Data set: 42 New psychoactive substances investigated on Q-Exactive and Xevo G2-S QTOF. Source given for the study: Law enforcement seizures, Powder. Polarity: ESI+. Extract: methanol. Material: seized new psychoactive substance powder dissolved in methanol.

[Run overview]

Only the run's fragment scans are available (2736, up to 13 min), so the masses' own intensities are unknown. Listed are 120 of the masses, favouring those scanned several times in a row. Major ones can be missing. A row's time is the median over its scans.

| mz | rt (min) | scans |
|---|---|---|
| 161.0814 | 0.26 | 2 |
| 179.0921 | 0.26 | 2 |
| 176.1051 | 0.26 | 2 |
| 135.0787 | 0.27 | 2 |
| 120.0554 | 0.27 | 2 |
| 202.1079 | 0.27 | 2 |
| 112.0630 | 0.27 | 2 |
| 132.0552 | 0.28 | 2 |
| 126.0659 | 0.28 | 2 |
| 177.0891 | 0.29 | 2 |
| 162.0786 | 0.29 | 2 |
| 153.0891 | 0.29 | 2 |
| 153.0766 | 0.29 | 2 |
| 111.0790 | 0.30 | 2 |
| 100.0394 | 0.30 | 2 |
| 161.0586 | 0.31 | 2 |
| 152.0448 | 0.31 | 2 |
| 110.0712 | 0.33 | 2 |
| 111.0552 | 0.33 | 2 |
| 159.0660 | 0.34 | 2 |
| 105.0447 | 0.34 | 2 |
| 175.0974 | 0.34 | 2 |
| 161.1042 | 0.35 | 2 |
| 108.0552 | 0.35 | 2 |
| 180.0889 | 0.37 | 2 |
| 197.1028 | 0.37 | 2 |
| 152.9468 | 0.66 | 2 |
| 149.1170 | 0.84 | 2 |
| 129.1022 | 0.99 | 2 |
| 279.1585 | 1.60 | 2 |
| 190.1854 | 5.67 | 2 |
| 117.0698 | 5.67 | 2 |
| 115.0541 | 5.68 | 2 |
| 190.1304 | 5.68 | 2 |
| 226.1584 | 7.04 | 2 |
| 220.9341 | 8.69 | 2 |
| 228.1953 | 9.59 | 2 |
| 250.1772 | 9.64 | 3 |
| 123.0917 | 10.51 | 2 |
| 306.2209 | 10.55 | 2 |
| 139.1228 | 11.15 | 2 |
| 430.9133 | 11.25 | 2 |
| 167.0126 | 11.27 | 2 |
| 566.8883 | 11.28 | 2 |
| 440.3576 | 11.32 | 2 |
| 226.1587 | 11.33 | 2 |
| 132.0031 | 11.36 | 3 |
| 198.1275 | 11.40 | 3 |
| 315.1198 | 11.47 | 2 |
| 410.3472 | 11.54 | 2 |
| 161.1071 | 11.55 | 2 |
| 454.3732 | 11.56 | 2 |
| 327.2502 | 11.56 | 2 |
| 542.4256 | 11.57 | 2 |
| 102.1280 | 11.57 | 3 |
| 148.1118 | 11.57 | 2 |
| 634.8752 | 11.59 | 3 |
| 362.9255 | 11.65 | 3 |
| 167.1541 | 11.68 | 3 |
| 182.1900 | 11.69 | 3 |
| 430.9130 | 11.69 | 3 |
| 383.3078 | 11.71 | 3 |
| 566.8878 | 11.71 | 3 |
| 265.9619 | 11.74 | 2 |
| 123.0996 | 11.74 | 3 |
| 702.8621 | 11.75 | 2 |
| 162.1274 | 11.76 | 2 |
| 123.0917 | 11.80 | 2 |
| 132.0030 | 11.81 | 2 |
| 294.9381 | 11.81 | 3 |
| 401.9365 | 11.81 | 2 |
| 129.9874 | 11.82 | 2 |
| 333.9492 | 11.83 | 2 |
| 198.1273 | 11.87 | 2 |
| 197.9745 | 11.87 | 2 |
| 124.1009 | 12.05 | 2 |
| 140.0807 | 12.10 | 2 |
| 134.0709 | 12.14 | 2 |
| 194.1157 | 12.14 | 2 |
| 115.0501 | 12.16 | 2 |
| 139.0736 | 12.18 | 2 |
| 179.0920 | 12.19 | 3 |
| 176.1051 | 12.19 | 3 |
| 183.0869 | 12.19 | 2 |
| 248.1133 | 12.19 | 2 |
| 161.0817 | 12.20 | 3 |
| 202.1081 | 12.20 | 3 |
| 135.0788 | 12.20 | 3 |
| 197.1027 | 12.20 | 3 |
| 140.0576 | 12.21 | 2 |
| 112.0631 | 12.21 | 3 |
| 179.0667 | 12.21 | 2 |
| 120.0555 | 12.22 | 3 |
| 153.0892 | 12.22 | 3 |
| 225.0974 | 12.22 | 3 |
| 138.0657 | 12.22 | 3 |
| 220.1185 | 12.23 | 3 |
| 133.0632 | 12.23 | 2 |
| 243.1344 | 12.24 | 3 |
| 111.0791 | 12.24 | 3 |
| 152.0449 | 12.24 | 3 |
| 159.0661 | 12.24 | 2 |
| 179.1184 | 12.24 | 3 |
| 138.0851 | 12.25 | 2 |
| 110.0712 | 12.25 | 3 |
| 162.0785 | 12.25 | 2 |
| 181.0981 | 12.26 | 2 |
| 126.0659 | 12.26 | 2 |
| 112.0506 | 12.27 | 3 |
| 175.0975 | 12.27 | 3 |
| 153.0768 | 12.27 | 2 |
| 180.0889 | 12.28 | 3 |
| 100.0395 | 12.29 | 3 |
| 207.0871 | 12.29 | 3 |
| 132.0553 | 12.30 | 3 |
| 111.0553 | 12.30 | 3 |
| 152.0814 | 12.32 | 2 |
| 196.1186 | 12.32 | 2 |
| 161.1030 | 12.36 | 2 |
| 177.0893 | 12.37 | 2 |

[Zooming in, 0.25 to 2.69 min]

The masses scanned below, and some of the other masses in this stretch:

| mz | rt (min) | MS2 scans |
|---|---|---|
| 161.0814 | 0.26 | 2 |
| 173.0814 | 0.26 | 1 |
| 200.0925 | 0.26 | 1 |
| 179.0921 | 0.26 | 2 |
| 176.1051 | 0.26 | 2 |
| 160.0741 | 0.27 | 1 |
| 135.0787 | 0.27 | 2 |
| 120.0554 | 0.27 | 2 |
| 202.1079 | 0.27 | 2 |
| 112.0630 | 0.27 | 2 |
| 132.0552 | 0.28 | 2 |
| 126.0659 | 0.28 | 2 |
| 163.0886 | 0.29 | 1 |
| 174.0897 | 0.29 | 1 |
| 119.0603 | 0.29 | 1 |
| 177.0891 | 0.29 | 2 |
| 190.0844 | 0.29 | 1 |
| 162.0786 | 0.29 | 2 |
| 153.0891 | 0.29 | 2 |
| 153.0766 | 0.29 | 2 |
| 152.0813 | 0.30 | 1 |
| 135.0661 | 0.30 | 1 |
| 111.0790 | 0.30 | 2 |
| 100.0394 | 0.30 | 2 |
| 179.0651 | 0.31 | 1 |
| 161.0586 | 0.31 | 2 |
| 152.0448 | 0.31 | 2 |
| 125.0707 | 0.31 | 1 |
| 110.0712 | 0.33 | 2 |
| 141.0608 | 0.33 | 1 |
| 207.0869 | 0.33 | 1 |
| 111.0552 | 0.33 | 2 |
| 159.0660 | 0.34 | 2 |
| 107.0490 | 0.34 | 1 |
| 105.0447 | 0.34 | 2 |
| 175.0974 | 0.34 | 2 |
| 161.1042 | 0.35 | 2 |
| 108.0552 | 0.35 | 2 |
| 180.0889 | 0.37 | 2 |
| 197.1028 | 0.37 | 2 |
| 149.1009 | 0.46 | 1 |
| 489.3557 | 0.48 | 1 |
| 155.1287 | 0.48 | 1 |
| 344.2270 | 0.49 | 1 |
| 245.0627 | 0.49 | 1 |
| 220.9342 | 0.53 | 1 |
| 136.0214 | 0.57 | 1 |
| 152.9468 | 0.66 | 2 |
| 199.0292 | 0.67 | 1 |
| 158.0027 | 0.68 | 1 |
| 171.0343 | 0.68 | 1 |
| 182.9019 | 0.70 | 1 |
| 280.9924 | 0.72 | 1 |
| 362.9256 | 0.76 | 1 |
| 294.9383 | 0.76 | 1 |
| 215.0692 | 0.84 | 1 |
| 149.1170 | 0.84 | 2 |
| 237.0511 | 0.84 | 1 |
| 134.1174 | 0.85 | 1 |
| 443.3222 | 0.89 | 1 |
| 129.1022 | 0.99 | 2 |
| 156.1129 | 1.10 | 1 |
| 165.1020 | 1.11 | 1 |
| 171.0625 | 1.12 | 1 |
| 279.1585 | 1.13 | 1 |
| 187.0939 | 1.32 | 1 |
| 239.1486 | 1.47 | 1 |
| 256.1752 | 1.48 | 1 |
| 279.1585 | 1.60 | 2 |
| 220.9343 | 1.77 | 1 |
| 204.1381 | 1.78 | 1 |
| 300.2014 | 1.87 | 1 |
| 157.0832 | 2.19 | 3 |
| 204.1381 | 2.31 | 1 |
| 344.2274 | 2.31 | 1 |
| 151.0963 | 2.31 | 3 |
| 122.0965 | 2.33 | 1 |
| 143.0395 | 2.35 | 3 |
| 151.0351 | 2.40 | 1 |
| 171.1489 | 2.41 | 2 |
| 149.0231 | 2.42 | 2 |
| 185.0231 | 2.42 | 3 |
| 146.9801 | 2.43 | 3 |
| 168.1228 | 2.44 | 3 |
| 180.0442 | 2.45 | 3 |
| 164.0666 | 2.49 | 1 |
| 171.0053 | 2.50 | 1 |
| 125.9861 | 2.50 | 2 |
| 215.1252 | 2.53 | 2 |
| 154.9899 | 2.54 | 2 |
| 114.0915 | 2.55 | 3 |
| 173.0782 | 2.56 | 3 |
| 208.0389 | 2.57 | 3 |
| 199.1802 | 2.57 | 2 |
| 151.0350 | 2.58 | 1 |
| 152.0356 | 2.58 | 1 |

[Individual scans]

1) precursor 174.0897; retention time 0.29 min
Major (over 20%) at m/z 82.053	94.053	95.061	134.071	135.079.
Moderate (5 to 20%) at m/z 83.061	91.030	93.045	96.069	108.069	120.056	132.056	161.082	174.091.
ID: Small ions: 95.061 C5H7N2+, 83.061 C4H7N2+.

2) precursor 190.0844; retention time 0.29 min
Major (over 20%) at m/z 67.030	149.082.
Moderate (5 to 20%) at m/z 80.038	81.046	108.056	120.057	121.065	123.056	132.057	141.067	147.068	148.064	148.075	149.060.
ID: Losses from the precursor: C2H2O to 148.075. Small ions: 81.046 C4H5N2+, 67.030 C3H3N2+.

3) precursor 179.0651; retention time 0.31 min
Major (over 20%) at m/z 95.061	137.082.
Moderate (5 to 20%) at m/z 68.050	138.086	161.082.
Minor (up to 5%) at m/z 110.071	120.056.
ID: Small ions: 95.061 C5H7N2+, 68.050 C4H6N+.

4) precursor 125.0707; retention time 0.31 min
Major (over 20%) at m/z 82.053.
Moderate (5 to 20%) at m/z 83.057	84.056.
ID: Ion C6H9N2O+, likely [M+H]+ of C6H8N2O; structure open. Confidence 0.79.
Possible structures for C6H8N2O [M+H]+ (probability):
- 13% 2-Methoxy-6-methylpyrazine, COc1cncc(C)n1
- 6% 2-(2H-pyrazin-1-yl)acetaldehyde, O=CCN1C=CN=CC1
- 5% 1-(1,4-dihydropyrazin-2-yl)ethanone, CC(=O)C1=CNC=CN1
- 76% something else

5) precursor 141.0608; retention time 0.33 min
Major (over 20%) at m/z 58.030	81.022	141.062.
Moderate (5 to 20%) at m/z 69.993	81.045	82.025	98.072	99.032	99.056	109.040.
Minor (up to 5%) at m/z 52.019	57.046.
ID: Unknown.

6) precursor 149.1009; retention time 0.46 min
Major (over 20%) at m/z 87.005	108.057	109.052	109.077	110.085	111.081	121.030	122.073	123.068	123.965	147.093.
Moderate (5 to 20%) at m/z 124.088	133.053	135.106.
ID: Not annotated.

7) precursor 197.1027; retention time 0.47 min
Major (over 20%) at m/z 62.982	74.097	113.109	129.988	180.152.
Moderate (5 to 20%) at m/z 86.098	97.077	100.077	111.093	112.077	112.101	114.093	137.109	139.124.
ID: The ion is C8H13N4O2+. This scan alone may not settle the call. Some main peaks are unassigned, so the spectrum may be mixed.

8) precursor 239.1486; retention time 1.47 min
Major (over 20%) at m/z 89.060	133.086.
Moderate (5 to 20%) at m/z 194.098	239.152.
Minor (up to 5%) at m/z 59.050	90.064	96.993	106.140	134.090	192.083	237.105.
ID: [M+H]+ of C10H22O6, probably pentaethylene glycol, OCCOCCOCCOCCOCCO. Confidence 0.83. Likely class: Organooxygen compounds. This scan alone may not settle the call.
Possible structures for C10H22O6 [M+H]+ (probability):
- 83% pentaethylene glycol, OCCOCCOCCOCCOCCO
- 17% something else
Peak assignments:
- m/z 239.152 C10H23O6+ precursor
- m/z 133.086 C6H13O3+ (piece *CCOCCOCCO)
- m/z 89.060 C4H9O2+ (piece *CCOCCO)
- m/z 59.050 C3H7O+

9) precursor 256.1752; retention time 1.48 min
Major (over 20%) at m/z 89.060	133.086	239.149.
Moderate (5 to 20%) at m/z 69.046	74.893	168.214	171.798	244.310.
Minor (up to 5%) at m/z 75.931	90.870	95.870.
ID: Comes out with scan 8, and together they fit one molecule, C10H22O6, as [M+H]+ there and [M+NH4]+ here. [M+NH4]+ of C10H22O6, probably pentaethylene glycol, OCCOCCOCCOCCOCCO. Confidence 0.89.
Possible structures for C10H22O6 [M+NH4]+ (probability):
- 89% pentaethylene glycol, OCCOCCOCCOCCOCCO
- 11% something else
Peak assignments:
- m/z 239.149 C10H23O6+ (NH3 lost)
- m/z 133.086 C6H13O3+ (piece *CCOCCOCCO)
- m/z 89.060 C4H9O2+ (piece *CCOCCO)

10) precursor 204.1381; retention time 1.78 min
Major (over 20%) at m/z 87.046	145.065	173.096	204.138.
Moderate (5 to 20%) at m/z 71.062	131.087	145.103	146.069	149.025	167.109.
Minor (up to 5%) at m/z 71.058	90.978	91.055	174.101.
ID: The ion is C13H18NO+. Confidence 0.99.
Peak assignments:
- m/z 204.138 C13H18NO+ precursor
- m/z 173.096 C12H13O+ (CH5N lost)
- m/z 145.103 C11H13+ (C2H5NO lost)
- m/z 145.065 C10H9O+ (C3H9N lost)
- m/z 131.087 C10H11+ (C3H7NO lost)

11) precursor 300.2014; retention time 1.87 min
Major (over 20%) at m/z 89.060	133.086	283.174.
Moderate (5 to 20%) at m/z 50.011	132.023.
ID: The ion is C12H30NO7+. Confidence 1.00.
Possible structures for C12H26O7 [M+NH4]+ (probability):
- 32% Hexaethylene glycol, OCCOCCOCCOCCOCCOCCO
- 68% something else
Peak assignments:
- m/z 283.174 C12H27O7+ (NH3 lost)
- m/z 133.086 C6H13O3+
- m/z 89.060 C4H9O2+

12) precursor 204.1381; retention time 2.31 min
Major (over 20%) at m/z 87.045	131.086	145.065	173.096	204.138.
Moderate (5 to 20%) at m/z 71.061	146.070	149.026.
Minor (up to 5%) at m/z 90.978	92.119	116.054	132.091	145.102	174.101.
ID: The ion is C13H18NO+. Confidence 0.99.
Peak assignments:
- m/z 204.138 C13H18NO+ precursor
- m/z 173.096 C12H13O+ (CH5N lost)
- m/z 145.065 C10H9O+ (C3H9N lost)
- m/z 131.086 C10H11+ (C3H7NO lost)

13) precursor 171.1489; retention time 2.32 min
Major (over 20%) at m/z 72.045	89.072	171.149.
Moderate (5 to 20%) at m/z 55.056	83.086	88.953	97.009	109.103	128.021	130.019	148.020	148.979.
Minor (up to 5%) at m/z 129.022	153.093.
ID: Ion C9H19N2O+, likely [M+H]+ of C9H18N2O; structure open. Confidence 0.90.
Possible structures for C9H18N2O [M+H]+ (probability):
- 48% 3-Cyclohexyl-1,1-dimethylurea, CN(C)C(=O)NC1CCCCC1
- 52% something else
Peak assignments:
- m/z 171.149 C9H19N2O+ precursor
- m/z 109.103 C8H13+ (CH6N2O lost)
- m/z 89.072 C3H9N2O+ (C6H10 lost)
- m/z 83.086 C6H11+ (C3H8N2O lost)
- m/z 72.045 C3H6NO+ (C6H13N lost)
- m/z 55.056 C4H7+

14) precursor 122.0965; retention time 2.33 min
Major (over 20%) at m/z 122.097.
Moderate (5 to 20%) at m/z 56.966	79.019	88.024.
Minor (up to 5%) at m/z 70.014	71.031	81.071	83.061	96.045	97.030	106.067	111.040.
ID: The ion is C8H12N+. This scan alone may not settle the call.

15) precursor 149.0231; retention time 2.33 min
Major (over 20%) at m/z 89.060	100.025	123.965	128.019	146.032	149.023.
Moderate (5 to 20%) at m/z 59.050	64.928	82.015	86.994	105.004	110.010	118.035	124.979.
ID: Tentative composition C8H5O3+. The call may need more than this one scan. Some main peaks are unassigned, so the spectrum may be mixed.

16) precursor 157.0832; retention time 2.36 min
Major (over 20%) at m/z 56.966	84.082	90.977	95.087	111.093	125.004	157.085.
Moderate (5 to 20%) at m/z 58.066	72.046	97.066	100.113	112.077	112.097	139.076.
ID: Not annotated.

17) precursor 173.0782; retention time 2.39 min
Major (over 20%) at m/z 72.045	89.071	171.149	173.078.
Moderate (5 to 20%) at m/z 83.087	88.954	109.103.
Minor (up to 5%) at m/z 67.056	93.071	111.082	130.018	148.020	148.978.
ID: Tentative composition C6H14NaO4+. The call may need more than this one scan. Some main peaks are unassigned, so the spectrum may be mixed.

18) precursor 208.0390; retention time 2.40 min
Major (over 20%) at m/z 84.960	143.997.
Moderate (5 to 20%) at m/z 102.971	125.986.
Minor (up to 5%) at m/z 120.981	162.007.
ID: Probably not a sample metabolite as such: calcium adduct ion, CaC7H10N3O2+. Confidence 0.80.

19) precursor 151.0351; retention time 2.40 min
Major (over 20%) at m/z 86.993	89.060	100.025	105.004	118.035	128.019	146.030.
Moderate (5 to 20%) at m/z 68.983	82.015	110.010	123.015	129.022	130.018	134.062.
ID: Probably not a sample metabolite as such: magnesium adduct ion, MgC5H7N2O2+. Confidence 0.79.

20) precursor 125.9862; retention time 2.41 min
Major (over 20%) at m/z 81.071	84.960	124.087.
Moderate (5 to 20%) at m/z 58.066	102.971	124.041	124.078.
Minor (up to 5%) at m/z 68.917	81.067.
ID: Not annotated.

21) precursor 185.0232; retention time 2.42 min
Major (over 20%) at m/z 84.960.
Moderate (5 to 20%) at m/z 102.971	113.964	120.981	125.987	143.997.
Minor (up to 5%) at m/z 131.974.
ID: Probably not a sample metabolite as such: calcium adduct ion, CaC6H8N3Na+. Confidence 0.73.

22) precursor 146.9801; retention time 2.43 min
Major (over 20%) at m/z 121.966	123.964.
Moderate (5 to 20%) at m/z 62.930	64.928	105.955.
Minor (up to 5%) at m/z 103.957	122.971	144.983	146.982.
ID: Likely inorganic or metal-containing ion. Confidence 0.80.

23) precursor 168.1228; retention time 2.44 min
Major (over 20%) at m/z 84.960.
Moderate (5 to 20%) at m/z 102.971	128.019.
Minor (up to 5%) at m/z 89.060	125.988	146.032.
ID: The ion is C6H18NO4+. Some main peaks are unassigned, so the spectrum may be mixed.

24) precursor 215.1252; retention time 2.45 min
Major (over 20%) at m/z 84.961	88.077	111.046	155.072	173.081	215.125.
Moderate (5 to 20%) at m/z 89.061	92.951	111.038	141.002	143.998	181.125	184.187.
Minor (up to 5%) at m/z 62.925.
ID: Small ions: 89.061 C4H9O2+.

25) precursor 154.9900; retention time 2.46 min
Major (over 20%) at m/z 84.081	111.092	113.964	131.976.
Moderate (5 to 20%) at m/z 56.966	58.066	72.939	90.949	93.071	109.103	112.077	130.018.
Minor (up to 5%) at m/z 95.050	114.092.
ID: No annotation.

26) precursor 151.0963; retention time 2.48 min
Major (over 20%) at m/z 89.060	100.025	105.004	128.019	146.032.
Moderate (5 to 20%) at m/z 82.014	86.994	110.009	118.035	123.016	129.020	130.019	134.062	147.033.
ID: The ion is C6H15O4+. Some main peaks are unassigned, so the spectrum may be mixed.

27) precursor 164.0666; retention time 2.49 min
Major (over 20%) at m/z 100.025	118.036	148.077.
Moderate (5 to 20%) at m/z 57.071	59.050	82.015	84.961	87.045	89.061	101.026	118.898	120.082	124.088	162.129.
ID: Probably not a sample metabolite as such: magnesium adduct ion, MgC6H10N3O+. This scan alone may not settle the call. Confidence 0.88.

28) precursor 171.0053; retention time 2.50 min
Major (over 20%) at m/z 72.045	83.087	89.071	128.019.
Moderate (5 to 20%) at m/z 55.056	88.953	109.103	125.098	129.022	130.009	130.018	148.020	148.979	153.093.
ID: Unassigned.

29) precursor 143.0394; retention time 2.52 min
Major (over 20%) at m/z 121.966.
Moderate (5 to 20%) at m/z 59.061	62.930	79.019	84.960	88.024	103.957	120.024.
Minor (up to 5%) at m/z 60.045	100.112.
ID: No confident match or formula.

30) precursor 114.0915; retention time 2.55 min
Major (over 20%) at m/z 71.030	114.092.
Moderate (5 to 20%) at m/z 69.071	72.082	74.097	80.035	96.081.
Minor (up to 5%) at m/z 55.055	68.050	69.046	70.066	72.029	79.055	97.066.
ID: Ion C6H12NO+, likely [M+H]+ of C6H11NO; structure open. Confidence 0.98.
Possible structures for C6H11NO [M+H]+ (probability):
- 39% Caprolactam, OC1=NCCCCC1
- 3% azepan-4-one, O=C1CCCNCC1
- 3% 2-Acetylpyrrolidine, CC(=O)C1CCCN1
- 55% something else
Peak assignments:
- m/z 114.092 C6H12NO+ precursor
- m/z 97.066 C6H9O+ (NH3 lost)
- m/z 96.081 C6H10N+ (H2O lost)
- m/z 79.055 C6H7+ (H2O + NH3 lost)
- m/z 72.082 C4H10N+ (C2H2O lost)
- m/z 70.066 C4H8N+ (C2H4O lost)
- m/z 69.071 C5H9+ (CH3NO lost)
- m/z 68.050 C4H6N+ (C2H6O lost)
- m/z 55.055 C4H7+ (C2H5NO lost)

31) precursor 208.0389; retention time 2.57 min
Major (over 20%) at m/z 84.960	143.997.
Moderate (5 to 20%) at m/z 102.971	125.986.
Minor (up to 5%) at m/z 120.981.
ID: Probably not a sample metabolite as such: calcium adduct ion, CaC7H10N3O2+. Confidence 0.80.

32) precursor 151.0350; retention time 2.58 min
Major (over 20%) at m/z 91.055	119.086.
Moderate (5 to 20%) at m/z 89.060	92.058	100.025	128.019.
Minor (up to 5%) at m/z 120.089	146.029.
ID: Probably not a sample metabolite as such: magnesium adduct ion, MgC5H7N2O2+. This scan alone may not settle the call. Confidence 0.76.

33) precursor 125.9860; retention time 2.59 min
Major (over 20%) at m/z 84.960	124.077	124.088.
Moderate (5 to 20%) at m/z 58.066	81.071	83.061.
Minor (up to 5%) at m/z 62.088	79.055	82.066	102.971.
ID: Not annotated.

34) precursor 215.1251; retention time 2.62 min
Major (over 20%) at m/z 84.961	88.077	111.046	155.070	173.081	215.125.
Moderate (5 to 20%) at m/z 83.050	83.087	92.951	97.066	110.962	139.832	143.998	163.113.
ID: Not annotated.

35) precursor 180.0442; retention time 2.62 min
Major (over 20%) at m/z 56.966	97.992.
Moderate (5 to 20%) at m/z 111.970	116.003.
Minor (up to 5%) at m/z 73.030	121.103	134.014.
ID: Probably not a sample metabolite as such: calcium adduct ion, CaC6H10N3O+. Confidence 0.90.

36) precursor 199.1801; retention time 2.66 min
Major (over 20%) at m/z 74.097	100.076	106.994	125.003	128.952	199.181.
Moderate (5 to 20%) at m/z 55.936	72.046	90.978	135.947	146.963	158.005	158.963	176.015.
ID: Ion C11H23N2O+, likely [M+H]+ of C11H22N2O; structure open.

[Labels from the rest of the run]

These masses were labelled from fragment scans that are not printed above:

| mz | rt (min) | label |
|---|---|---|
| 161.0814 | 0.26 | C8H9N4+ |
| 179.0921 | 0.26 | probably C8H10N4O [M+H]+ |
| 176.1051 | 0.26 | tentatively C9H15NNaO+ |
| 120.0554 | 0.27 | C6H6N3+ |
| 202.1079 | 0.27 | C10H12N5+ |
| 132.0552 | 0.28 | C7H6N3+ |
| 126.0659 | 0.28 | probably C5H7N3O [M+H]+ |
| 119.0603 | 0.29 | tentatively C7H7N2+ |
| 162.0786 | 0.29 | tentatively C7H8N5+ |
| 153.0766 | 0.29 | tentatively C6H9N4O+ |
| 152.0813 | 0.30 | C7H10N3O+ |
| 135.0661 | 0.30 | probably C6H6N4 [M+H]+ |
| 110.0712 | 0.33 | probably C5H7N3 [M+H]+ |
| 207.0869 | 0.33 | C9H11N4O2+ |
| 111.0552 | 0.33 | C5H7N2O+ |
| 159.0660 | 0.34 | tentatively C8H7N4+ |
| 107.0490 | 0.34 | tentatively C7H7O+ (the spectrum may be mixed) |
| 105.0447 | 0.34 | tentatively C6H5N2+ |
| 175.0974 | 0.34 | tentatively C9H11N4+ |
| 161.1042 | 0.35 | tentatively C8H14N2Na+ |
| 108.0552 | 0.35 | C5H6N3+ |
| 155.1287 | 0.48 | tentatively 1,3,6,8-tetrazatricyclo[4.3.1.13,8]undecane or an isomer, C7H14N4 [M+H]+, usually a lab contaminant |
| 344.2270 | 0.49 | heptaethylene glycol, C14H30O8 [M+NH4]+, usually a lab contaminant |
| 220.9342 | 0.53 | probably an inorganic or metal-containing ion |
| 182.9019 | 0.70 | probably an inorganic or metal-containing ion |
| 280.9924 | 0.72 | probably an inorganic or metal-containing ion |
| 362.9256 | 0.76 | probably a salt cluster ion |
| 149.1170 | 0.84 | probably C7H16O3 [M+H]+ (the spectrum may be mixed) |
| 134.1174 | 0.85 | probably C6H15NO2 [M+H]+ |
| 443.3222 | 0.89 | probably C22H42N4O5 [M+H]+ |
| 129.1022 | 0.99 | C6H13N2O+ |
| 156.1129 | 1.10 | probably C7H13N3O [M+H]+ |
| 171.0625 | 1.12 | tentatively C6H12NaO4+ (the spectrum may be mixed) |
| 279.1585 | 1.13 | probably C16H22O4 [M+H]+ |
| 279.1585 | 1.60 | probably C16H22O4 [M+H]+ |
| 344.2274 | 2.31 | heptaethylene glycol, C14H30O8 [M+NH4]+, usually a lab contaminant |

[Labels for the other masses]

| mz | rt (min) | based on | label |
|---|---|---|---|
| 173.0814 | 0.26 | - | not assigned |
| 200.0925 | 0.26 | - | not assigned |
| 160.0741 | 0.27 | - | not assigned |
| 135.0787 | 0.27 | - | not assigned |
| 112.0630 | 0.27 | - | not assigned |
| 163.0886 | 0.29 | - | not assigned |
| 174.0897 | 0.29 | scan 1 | not assigned |
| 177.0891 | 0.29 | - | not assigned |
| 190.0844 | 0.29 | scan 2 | not assigned |
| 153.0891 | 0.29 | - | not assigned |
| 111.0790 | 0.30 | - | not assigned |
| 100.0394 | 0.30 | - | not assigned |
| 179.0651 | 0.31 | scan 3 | not assigned |
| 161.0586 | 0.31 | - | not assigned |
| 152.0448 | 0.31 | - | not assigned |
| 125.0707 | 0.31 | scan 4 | probably C6H8N2O [M+H]+ |
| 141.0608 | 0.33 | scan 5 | not assigned |
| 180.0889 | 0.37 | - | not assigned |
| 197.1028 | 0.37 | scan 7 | probably C8H13N4O2+ (the spectrum may be mixed) |
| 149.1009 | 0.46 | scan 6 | not assigned |
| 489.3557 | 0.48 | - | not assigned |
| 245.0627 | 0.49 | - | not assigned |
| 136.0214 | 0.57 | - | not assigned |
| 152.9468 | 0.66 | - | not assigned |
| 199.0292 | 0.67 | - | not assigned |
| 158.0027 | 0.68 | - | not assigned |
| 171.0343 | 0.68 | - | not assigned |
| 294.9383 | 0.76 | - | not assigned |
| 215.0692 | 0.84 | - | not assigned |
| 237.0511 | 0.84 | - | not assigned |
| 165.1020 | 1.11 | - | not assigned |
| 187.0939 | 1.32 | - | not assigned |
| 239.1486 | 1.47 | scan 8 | likely pentaethylene glycol, C10H22O6 [M+H]+, usually a lab contaminant |
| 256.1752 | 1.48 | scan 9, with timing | probably [M+NH4]+ of the molecule that gives 239.1486 (likely pentaethylene glycol), usually a lab contaminant |
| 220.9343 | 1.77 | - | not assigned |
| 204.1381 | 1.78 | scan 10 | C13H18NO+ |
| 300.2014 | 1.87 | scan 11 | C12H30NO7+ |
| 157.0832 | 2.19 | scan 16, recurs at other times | not assigned (perhaps background, or a peak's tail) |
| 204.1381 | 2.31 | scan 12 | C13H18NO+ |
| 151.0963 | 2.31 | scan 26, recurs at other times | probably C6H15O4+ (the spectrum may be mixed) (perhaps background, or a peak's tail) |
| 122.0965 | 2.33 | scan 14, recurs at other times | probably C8H12N+ (perhaps background, or a peak's tail) |
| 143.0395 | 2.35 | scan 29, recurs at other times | not assigned (perhaps background, or a peak's tail) |
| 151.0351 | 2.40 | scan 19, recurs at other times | probably a magnesium adduct ion (perhaps background, or a peak's tail) |
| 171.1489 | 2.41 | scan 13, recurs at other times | probably C9H18N2O [M+H]+ (perhaps background, or a peak's tail) |
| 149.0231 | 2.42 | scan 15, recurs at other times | tentatively C8H5O3+ (the spectrum may be mixed) (perhaps background, or a peak's tail) |
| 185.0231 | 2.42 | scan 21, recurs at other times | probably a calcium adduct ion (perhaps background, or a peak's tail) |
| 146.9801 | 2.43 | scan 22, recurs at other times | probably an inorganic or metal-containing ion (perhaps background, or a peak's tail) |
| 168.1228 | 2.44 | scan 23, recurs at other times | probably C6H18NO4+ (the spectrum may be mixed) (perhaps background, or a peak's tail) |
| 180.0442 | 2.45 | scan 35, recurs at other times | probably a calcium adduct ion (perhaps background, or a peak's tail) |
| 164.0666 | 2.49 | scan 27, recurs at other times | probably a magnesium adduct ion (perhaps background, or a peak's tail) |
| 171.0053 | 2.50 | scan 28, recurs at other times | not assigned (perhaps background, or a peak's tail) |
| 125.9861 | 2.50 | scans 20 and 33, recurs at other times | not assigned (perhaps background, or a peak's tail) |
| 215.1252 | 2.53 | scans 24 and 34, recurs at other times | not assigned (perhaps background, or a peak's tail) |
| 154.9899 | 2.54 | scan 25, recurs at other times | not assigned (perhaps background, or a peak's tail) |
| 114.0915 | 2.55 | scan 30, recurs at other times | probably C6H11NO [M+H]+ (perhaps background, or a peak's tail) |
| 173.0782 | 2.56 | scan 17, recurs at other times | tentatively C6H14NaO4+ (the spectrum may be mixed) (perhaps background, or a peak's tail) |
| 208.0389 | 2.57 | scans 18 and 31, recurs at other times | probably a calcium adduct ion (perhaps background, or a peak's tail) |
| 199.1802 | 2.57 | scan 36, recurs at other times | probably C11H22N2O [M+H]+ (perhaps background, or a peak's tail) |
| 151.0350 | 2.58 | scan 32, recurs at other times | probably a magnesium adduct ion (perhaps background, or a peak's tail) |
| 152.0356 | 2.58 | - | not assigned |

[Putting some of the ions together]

- At 1.47 min, 2 masses probably come from one molecule, likely pentaethylene glycol (C10H22O6), usually a lab contaminant: 239.1486 [M+H]+ and 256.1752 [M+NH4]+.